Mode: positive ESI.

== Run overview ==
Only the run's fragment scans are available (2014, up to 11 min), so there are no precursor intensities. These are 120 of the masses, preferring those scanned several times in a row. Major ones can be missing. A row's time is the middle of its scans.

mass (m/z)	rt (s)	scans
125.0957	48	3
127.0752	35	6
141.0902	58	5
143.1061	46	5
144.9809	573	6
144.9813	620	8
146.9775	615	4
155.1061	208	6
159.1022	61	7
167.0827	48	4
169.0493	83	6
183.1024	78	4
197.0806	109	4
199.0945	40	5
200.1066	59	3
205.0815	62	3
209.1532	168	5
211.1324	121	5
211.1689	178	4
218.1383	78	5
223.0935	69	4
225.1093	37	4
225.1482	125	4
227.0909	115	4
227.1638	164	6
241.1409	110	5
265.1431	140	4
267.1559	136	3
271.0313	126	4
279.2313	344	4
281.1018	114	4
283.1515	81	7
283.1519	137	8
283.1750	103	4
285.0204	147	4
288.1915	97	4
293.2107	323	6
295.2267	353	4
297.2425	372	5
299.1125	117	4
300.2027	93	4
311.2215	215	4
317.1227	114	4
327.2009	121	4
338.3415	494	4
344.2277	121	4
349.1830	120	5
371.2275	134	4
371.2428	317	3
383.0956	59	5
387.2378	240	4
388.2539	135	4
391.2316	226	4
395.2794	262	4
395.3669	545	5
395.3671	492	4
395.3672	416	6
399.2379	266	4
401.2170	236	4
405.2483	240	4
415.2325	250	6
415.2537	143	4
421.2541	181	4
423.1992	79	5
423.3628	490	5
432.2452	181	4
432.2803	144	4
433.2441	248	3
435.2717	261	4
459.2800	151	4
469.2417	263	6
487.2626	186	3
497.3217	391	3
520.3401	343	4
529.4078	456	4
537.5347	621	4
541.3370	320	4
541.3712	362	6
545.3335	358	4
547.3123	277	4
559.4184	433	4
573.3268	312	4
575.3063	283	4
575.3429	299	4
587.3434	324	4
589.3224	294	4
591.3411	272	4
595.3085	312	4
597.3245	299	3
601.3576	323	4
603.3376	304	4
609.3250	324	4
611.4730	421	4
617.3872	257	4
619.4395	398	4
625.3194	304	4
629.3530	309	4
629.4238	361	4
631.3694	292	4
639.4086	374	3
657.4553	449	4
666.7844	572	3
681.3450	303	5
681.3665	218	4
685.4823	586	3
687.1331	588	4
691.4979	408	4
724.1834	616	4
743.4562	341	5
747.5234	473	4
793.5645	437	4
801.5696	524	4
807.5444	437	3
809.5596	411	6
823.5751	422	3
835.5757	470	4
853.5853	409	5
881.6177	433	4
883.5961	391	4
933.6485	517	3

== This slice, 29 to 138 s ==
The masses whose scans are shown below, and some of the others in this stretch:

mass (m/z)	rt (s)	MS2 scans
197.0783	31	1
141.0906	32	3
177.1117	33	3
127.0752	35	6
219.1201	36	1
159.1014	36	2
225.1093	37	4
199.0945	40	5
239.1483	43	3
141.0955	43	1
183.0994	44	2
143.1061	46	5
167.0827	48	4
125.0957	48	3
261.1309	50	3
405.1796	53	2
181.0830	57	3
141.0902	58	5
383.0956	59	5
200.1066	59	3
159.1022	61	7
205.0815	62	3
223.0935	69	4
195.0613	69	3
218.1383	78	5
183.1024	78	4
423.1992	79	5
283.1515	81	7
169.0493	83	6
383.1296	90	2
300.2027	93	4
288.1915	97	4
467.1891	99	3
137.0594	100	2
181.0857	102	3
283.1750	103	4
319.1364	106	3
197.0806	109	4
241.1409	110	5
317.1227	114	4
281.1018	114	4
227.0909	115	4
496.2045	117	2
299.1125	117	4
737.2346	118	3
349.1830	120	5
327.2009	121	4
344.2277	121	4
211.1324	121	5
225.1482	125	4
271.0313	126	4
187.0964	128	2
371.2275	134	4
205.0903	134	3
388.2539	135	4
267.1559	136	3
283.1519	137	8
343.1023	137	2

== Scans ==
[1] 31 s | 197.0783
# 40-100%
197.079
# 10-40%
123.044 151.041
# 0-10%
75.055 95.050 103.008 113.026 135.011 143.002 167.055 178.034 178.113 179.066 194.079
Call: Ion formula probably C8H14NaO4+.

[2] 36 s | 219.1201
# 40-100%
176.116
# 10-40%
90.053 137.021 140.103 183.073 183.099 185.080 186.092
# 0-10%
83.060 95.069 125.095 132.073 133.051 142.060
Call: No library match. No formula scored well. Neutral losses: 2 H2O to 183.099. Fragments with one fitting formula: 142.060 C5H8N3O2+, 125.095 C8H13O+, 83.060 C4H7N2+.

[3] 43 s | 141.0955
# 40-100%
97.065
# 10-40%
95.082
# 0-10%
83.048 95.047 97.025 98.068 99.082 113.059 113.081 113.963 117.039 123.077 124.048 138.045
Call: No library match. No formula scored well.

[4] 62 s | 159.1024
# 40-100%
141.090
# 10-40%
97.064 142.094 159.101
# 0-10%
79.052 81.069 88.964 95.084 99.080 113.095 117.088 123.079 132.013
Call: Likely formula C8H14O3 ([M+H]+, ion C8H15O3+).
Annotated peaks: 81.069: C6H9+ loss of C2H6O3; 97.064: C6H9O+ loss of C2H6O2; 99.080: C6H11O+ loss of C2H4O2; 113.095: C7H13O+ loss of CH2O2; 141.090: C8H13O2+ loss of H2O; 159.101: C8H15O3+ precursor
Structure candidates for C8H14O3 [M+H]+, most likely first: 7-keto-n-caprylic acid, CC(=O)CCCCCC(=O)O (0.10); none of these (0.90)

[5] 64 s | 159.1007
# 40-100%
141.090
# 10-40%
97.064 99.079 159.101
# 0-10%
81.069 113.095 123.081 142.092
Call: Likely formula C8H14O3 ([M+H]+, ion C8H15O3+).
Annotated peaks: 97.064: C6H9O+ loss of C2H6O2; 99.079: C6H11O+ loss of C2H4O2; 113.095: C7H13O+ loss of CH2O2; 123.081: C8H11O+ loss of 2 H2O; 141.090: C8H13O2+ loss of H2O; 159.101: C8H15O3+ precursor
Structure candidates for C8H14O3 [M+H]+, most likely first: 7-keto-n-caprylic acid, CC(=O)CCCCCC(=O)O (0.10); none of these (0.90)

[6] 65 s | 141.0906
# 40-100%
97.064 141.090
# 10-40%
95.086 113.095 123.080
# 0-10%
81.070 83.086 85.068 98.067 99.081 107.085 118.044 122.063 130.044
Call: Ion formula C8H13O2+; adduct and structure open.
Annotated peaks: 81.070: C6H9+ loss of C2H4O2; 95.086: C7H11+ loss of CH2O2; 97.064: C6H9O+ loss of C2H4O; 113.095: C7H13O+ loss of CO; 123.080: C8H11O+ loss of H2O; 141.090: C8H13O2+ precursor

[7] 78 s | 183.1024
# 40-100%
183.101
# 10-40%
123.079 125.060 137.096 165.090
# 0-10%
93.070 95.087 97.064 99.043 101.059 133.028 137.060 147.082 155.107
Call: Ion formula C10H15O3+; adduct and structure open.
Annotated peaks: 93.070: C7H9+ loss of C3H6O3; 97.064: C6H9O+ loss of C4H6O2; 99.043: C5H7O2+ loss of C5H8O; 101.059: C5H9O2+ loss of C5H6O; 123.079: C8H11O+ loss of C2H4O2; 125.060: C7H9O2+ loss of C3H6O; 137.060: C8H9O2+ loss of C2H6O; 137.096: C9H13O+ loss of CH2O2; 155.107: C9H15O2+ loss of CO; 165.090: C10H13O2+ loss of H2O; 183.101: C10H15O3+ precursor

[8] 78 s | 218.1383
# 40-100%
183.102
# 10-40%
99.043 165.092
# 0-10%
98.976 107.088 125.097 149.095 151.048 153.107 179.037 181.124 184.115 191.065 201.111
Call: Ion formula C10H20NO4+; adduct and structure open.
Annotated peaks: 99.043: C5H7O2+ loss of C5H13NO2; 183.102: C10H15O3+ loss of H2O + NH3; 201.111: C10H17O4+ loss of NH3

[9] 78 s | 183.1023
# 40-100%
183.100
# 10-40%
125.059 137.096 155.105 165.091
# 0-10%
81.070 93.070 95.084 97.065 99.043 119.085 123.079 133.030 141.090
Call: Likely formula C10H14O3 ([M+H]+, ion C10H15O3+).
Annotated peaks: 81.070: C6H9+ loss of C4H6O3; 93.070: C7H9+ loss of C3H6O3; 95.084: C7H11+ loss of C3H4O3; 97.065: C6H9O+ loss of C4H6O2; 99.043: C5H7O2+ loss of C5H8O; 119.085: C9H11+ loss of CH2O2 + H2O; 123.079: C8H11O+ loss of C2H4O2; 125.059: C7H9O2+ loss of C3H6O; 137.096: C9H13O+ loss of CH2O2; 141.090: C8H13O2+ loss of C2H2O; 155.105: C9H15O2+ loss of CO; 165.091: C10H13O2+ loss of H2O; 183.100: C10H15O3+ precursor

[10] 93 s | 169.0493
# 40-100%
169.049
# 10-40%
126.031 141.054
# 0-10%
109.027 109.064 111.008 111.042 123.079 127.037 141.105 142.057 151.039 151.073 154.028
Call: Likely formula C8H8O4 ([M+H]+, ion C8H9O4+).
Annotated peaks: 111.008: C5H3O3+ loss of C3H6O; 126.031: C6H6O3+•; 141.054: C7H9O3+ loss of CO; 151.039: C8H7O3+ loss of H2O
Structure candidates for C8H8O4 [M+H]+, most likely first: 2,6-Dimethoxyquinone, COC1=CC(=O)C=C(OC)C1=O (0.10); 3-methoxy-5-methylcyclohex-5-ene-1,2,4-trione, COC1C(=O)C(=O)C=C(C)C1=O (0.08); none of these (0.82)

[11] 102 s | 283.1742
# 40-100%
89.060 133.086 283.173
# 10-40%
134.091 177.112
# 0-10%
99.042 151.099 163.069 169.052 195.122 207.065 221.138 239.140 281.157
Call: C12H26O7, seen as [M+H]+; assigned to Hexaethylene glycol, OCCOCCOCCOCCOCCOCCO.
Annotated peaks: 89.060: C4H9O2+ loss of C8H18O5; 133.086: C6H13O3+ loss of C6H14O4; 177.112: C8H17O4+ loss of C4H10O3; 195.122: C8H19O5+ loss of C4H8O2; 221.138: C10H21O5+ loss of C2H6O2; 283.173: C12H27O7+ precursor
Structure candidates for C12H26O7 [M+H]+, most likely first: Hexaethylene glycol, OCCOCCOCCOCCOCCOCCO (0.91); none of these (0.09)

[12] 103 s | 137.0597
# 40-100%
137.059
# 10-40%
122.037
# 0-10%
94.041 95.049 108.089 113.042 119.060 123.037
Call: Ion formula C8H9O2+; adduct and structure open.
Annotated peaks: 94.041: C6H6O+•; 95.049: C6H7O+ loss of C2H2O; 122.037: C7H6O2+•; 137.059: C8H9O2+ precursor

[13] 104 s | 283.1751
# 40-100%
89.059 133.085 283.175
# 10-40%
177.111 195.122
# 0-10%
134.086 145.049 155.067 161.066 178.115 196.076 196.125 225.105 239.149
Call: C12H26O7, [M+H]+: Hexaethylene glycol or an isomer (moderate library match). OCCOCCOCCOCCOCCOCCO.
Annotated peaks: 89.059: C4H9O2+ loss of C8H18O5; 133.085: C6H13O3+ loss of C6H14O4; 177.111: C8H17O4+ loss of C4H10O3; 195.122: C8H19O5+ loss of C4H8O2; 239.149: C10H23O6+ loss of C2H4O; 283.175: C12H27O7+ precursor

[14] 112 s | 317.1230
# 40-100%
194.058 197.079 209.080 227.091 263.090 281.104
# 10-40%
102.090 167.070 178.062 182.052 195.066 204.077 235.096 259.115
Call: Likely formula C14H20O8 ([M+H]+, ion C14H21O8+).
Annotated peaks: 167.070: C9H11O3+ loss of C5H10O5; 178.062: C10H10O3+•; 197.079: C10H13O4+ loss of C4H8O4; 204.077: C12H12O3+•; 209.080: C11H13O4+ loss of C3H8O4; 227.091: C11H15O5+ loss of C3H6O3; 235.096: C13H15O4+; 259.115: C12H19O6+ loss of C2H2O2; 263.090: C14H15O5+ loss of 3 H2O

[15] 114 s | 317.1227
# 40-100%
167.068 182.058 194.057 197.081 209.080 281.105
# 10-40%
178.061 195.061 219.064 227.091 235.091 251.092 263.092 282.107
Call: Likely formula C14H20O8 ([M+H]+, ion C14H21O8+).
Annotated peaks: 194.057: C10H10O4+•; 197.081: C10H13O4+ loss of C4H8O4; 209.080: C11H13O4+ loss of C3H8O4; 219.064: C12H11O4+; 227.091: C11H15O5+ loss of C3H6O3

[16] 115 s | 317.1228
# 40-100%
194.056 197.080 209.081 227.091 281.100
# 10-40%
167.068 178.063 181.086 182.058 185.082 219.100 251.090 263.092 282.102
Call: Likely formula C14H20O8 ([M+H]+, ion C14H21O8+).
Annotated peaks: 181.086: C10H13O3+ loss of C4H8O5; 194.056: C10H10O4+•; 197.080: C10H13O4+ loss of C4H8O4; 209.081: C11H13O4+ loss of C3H8O4; 219.100: C13H15O3+; 227.091: C11H15O5+ loss of C3H6O3; 251.090: C13H15O5+; 281.100: C14H17O6+ loss of 2 H2O

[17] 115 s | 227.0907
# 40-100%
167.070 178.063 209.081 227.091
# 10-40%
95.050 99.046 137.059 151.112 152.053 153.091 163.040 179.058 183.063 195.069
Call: Ion formula C11H15O5+; adduct and structure open.
Annotated peaks: 137.059: C8H9O2+ loss of C3H6O3; 153.091: C9H13O2+ loss of C2H2O3; 167.070: C9H11O3+ loss of C2H4O2; 209.081: C11H13O4+ loss of H2O; 227.091: C11H15O5+ precursor

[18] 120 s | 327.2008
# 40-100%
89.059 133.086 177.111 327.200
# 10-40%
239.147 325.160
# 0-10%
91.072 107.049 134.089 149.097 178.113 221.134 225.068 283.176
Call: C14H30O8, seen as [M+H]+; assigned to heptaethylene glycol, OCCOCCOCCOCCOCCOCCOCCO.
Annotated peaks: 89.059: C4H9O2+; 107.049: C7H7O+; 133.086: C6H13O3+ loss of C8H18O5; 177.111: C8H17O4+ loss of C6H14O4; 239.147: C10H23O6+ loss of C4H8O2; 327.200: C14H31O8+ precursor
Structure candidates for C14H30O8 [M+H]+, most likely first: heptaethylene glycol, OCCOCCOCCOCCOCCOCCOCCO (0.93); none of these (0.07)

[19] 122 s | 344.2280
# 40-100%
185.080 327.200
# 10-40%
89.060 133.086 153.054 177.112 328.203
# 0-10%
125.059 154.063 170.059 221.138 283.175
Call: Elutes with scan 18, and together they fit one molecule, C14H30O8, as [M+H]+ there and [M+NH4]+ here. C14H30O8, seen as [M+NH4]+; assigned to heptaethylene glycol, OCCOCCOCCOCCOCCOCCOCCO.
Annotated peaks: 89.060: C4H9O2+; 125.059: C7H9O2+; 133.086: C6H13O3+; 153.054: C8H9O3+; 177.112: C8H17O4+; 185.080: C9H13O4+; 327.200: C14H31O8+ loss of NH3
Structure candidates for C14H30O8 [M+NH4]+, most likely first: heptaethylene glycol, OCCOCCOCCOCCOCCOCCOCCO (0.92); none of these (0.08)

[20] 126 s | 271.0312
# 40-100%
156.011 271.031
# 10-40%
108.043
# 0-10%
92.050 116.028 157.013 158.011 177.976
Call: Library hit: sulfamethizole; C9H10N4O2S2; [M+H]+; Cc1nnc(NS(=O)(=O)c2ccc(N)cc2)s1.
Annotated peaks: 92.050: C6H6N+ loss of C3H5N3O2S2; 156.011: C6H6NO2S+ loss of C3H5N3S; 271.031: C9H11N4O2S2+ precursor

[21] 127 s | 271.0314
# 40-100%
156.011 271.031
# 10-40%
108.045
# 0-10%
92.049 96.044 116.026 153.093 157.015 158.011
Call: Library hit: sulfamethizole; C9H10N4O2S2; [M+H]+; Cc1nnc(NS(=O)(=O)c2ccc(N)cc2)s1.
Annotated peaks: 92.049: C6H6N+ loss of C3H5N3O2S2; 156.011: C6H6NO2S+ loss of C3H5N3S; 271.031: C9H11N4O2S2+ precursor

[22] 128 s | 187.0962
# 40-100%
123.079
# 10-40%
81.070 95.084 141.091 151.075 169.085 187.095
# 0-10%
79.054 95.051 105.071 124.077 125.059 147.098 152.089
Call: Likely formula C9H14O4 ([M+H]+, ion C9H15O4+).
Annotated peaks: 79.054: C6H7+ loss of C3H8O4; 81.070: C6H9+ loss of C3H6O4; 95.084: C7H11+ loss of C2H4O4; 123.079: C8H11O+ loss of CH2O2 + H2O; 141.091: C8H13O2+ loss of CH2O2; 151.075: C9H11O2+ loss of 2 H2O; 169.085: C9H13O3+ loss of H2O; 187.095: C9H15O4+ precursor
Structure candidates for C9H14O4 [M+H]+, most likely first: 3-(7-oxooxepan-2-yl)propanoic acid, O=C(O)CCC1CCCCC(=O)O1 (0.06); none of these (0.94)

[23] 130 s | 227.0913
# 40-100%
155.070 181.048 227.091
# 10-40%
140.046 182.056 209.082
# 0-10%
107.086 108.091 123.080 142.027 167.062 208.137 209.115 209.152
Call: Likely formula C11H14O5 ([M+H]+, ion C11H15O5+).
Annotated peaks: 107.086: C8H11+ loss of C3H4O5; 123.080: C8H11O+ loss of C3H4O4; 140.046: C7H8O3+•; 155.070: C8H11O3+ loss of C3H4O2; 181.048: C9H9O4+ loss of C2H6O; 182.056: C9H10O4+•; 227.091: C11H15O5+ precursor
Structure candidates for C11H14O5 [M+H]+, most likely first: COc1cc(C(=O)CCO)cc(OC)c1O (0.33); 3-hydroxy-1-(2-hydroxy-4,5-dimethoxyphenyl)propan-1-one, COc1cc(O)c(C(=O)CCO)cc1OC (0.15); 3-hydroxy-1-(3-hydroxy-4,5-dimethoxyphenyl)propan-1-one, COc1cc(C(=O)CCO)cc(O)c1OC (0.06); 3-hydroxy-1-(2-hydroxy-4,6-dimethoxyphenyl)propan-1-one, COc1cc(O)c(C(=O)CCO)c(OC)c1 (0.03); none of these (0.43)

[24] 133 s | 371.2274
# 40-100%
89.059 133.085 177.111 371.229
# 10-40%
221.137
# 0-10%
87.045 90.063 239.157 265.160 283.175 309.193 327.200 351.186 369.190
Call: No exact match. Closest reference: decaethylene glycol, OCCOCCOCCOCCOCCOCCOCCOCCOCCOCCO ([M+H]+ 459.2800), shifted by -88.0524 (-C4H8O2). That gives C16H34O9 ([M+H]+). The formula is firmer than the structure.
Annotated peaks: 89.059: C4H9O2+; 133.085: C6H13O3+; 177.111: C8H17O4+ loss of C8H18O5; 221.137: C10H21O5+ loss of C6H14O4; 283.175: C12H27O7+ loss of C4H8O2; 327.200: C14H31O8+ loss of C2H4O; 371.229: C16H35O9+ precursor

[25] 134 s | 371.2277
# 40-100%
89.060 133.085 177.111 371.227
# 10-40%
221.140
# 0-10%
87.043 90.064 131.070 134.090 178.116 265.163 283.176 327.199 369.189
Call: Ion formula C16H35O9+; adduct and structure open.
Annotated peaks: 87.043: C4H7O2+; 89.060: C4H9O2+; 133.085: C6H13O3+; 177.111: C8H17O4+ loss of C8H18O5; 327.199: C14H31O8+ loss of C2H4O; 371.227: C16H35O9+ precursor

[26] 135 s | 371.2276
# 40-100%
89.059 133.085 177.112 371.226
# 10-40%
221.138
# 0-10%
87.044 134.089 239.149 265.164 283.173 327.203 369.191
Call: Ion formula C16H35O9+; adduct and structure open.
Annotated peaks: 89.059: C4H9O2+; 133.085: C6H13O3+; 177.112: C8H17O4+ loss of C8H18O5; 221.138: C10H21O5+ loss of C6H14O4; 239.149: C10H23O6+ loss of C6H12O3; 371.226: C16H35O9+ precursor

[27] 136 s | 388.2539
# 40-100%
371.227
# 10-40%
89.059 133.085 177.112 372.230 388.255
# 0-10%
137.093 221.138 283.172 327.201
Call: Elutes with scan 24, and the two masses fit one molecule, C16H34O9, as [M+H]+ there and [M+NH4]+ here. C16H34O9, seen as [M+NH4]+; assigned to Octaethylene glycol, OCCOCCOCCOCCOCCOCCOCCOCCO. Class: Organooxygen compounds.
Annotated peaks: 89.059: C4H9O2+; 133.085: C6H13O3+; 177.112: C8H17O4+; 371.227: C16H35O9+ loss of NH3; 388.255: C16H38NO9+ precursor
Structure candidates for C16H34O9 [M+NH4]+, most likely first: Octaethylene glycol, OCCOCCOCCOCCOCCOCCOCCOCCO (0.90); none of these (0.10)

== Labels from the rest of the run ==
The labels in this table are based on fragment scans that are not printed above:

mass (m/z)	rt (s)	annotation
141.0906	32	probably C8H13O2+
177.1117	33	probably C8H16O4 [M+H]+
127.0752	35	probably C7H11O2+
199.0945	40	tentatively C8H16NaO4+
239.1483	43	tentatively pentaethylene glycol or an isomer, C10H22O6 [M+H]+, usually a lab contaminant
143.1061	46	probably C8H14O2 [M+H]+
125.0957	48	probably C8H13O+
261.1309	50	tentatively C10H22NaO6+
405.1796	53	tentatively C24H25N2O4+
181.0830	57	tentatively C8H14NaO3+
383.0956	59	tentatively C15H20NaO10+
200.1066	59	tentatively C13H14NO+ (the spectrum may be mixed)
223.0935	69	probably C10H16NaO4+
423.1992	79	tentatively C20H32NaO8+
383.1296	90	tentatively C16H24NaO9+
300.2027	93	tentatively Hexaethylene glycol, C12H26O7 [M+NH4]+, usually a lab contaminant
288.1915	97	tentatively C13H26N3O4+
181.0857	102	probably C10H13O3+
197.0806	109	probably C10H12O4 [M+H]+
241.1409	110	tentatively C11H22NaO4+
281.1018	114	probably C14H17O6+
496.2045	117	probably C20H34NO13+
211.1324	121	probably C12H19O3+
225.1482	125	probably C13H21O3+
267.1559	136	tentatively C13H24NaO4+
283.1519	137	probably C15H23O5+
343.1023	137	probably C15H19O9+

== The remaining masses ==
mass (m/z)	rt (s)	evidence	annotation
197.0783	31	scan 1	tentatively C8H14NaO4+
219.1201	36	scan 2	unlabelled
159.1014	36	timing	probably [M+H-H2O]+ of the molecule that gives 177.1117 (C8H16O4)
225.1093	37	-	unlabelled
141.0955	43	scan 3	unlabelled
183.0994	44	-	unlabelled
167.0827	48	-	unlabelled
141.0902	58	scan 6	C8H13O2+
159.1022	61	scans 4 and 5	probably C8H14O3 [M+H]+
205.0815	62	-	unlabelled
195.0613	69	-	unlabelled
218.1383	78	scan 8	C10H20NO4+
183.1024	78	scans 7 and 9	probably C10H14O3 [M+H]+
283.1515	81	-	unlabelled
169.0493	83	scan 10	probably C8H8O4 [M+H]+
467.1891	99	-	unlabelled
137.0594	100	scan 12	C8H9O2+
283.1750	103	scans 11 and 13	Hexaethylene glycol, C12H26O7 [M+H]+, usually a lab contaminant
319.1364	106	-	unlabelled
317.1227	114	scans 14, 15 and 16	probably C14H20O8 [M+H]+
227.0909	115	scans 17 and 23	probably C11H14O5 [M+H]+
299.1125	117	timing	probably [M+H-H2O]+ of the molecule that gives 317.1227 (C14H20O8)
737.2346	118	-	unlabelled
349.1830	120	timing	probably [M+Na]+ of the molecule that gives 327.2009 (heptaethylene glycol), usually a lab contaminant
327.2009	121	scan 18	heptaethylene glycol, C14H30O8 [M+H]+, usually a lab contaminant
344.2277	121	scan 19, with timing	probably [M+NH4]+ of the molecule that gives 327.2009 (heptaethylene glycol), usually a lab contaminant
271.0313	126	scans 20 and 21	putatively sulfamethizole, C9H10N4O2S2 [M+H]+, often an added standard
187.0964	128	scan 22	probably C9H14O4 [M+H]+
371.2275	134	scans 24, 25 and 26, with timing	probably [M+H]+ of the molecule that gives 388.2539 (Octaethylene glycol), usually a lab contaminant
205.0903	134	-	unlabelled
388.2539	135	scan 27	Octaethylene glycol, C16H34O9 [M+NH4]+, usually a lab contaminant

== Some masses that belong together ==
- At 33 s, 2 masses probably come from one molecule, C8H16O4: 177.1117 [M+H]+ and 159.1014 [M+H-H2O]+.
- At 114 s, 2 masses probably come from one molecule, C14H20O8: 317.1227 [M+H]+ and 299.1125 [M+H-H2O]+.
- At 121 s, 3 masses probably come from one molecule, heptaethylene glycol (C14H30O8), usually a lab contaminant: 327.2009 [M+H]+, 349.1830 [M+Na]+ and 344.2277 [M+NH4]+.
- At 135 s, 2 masses probably come from one molecule, Octaethylene glycol (C16H34O9), usually a lab contaminant: 388.2539 [M+NH4]+ and 371.2275 [M+H]+.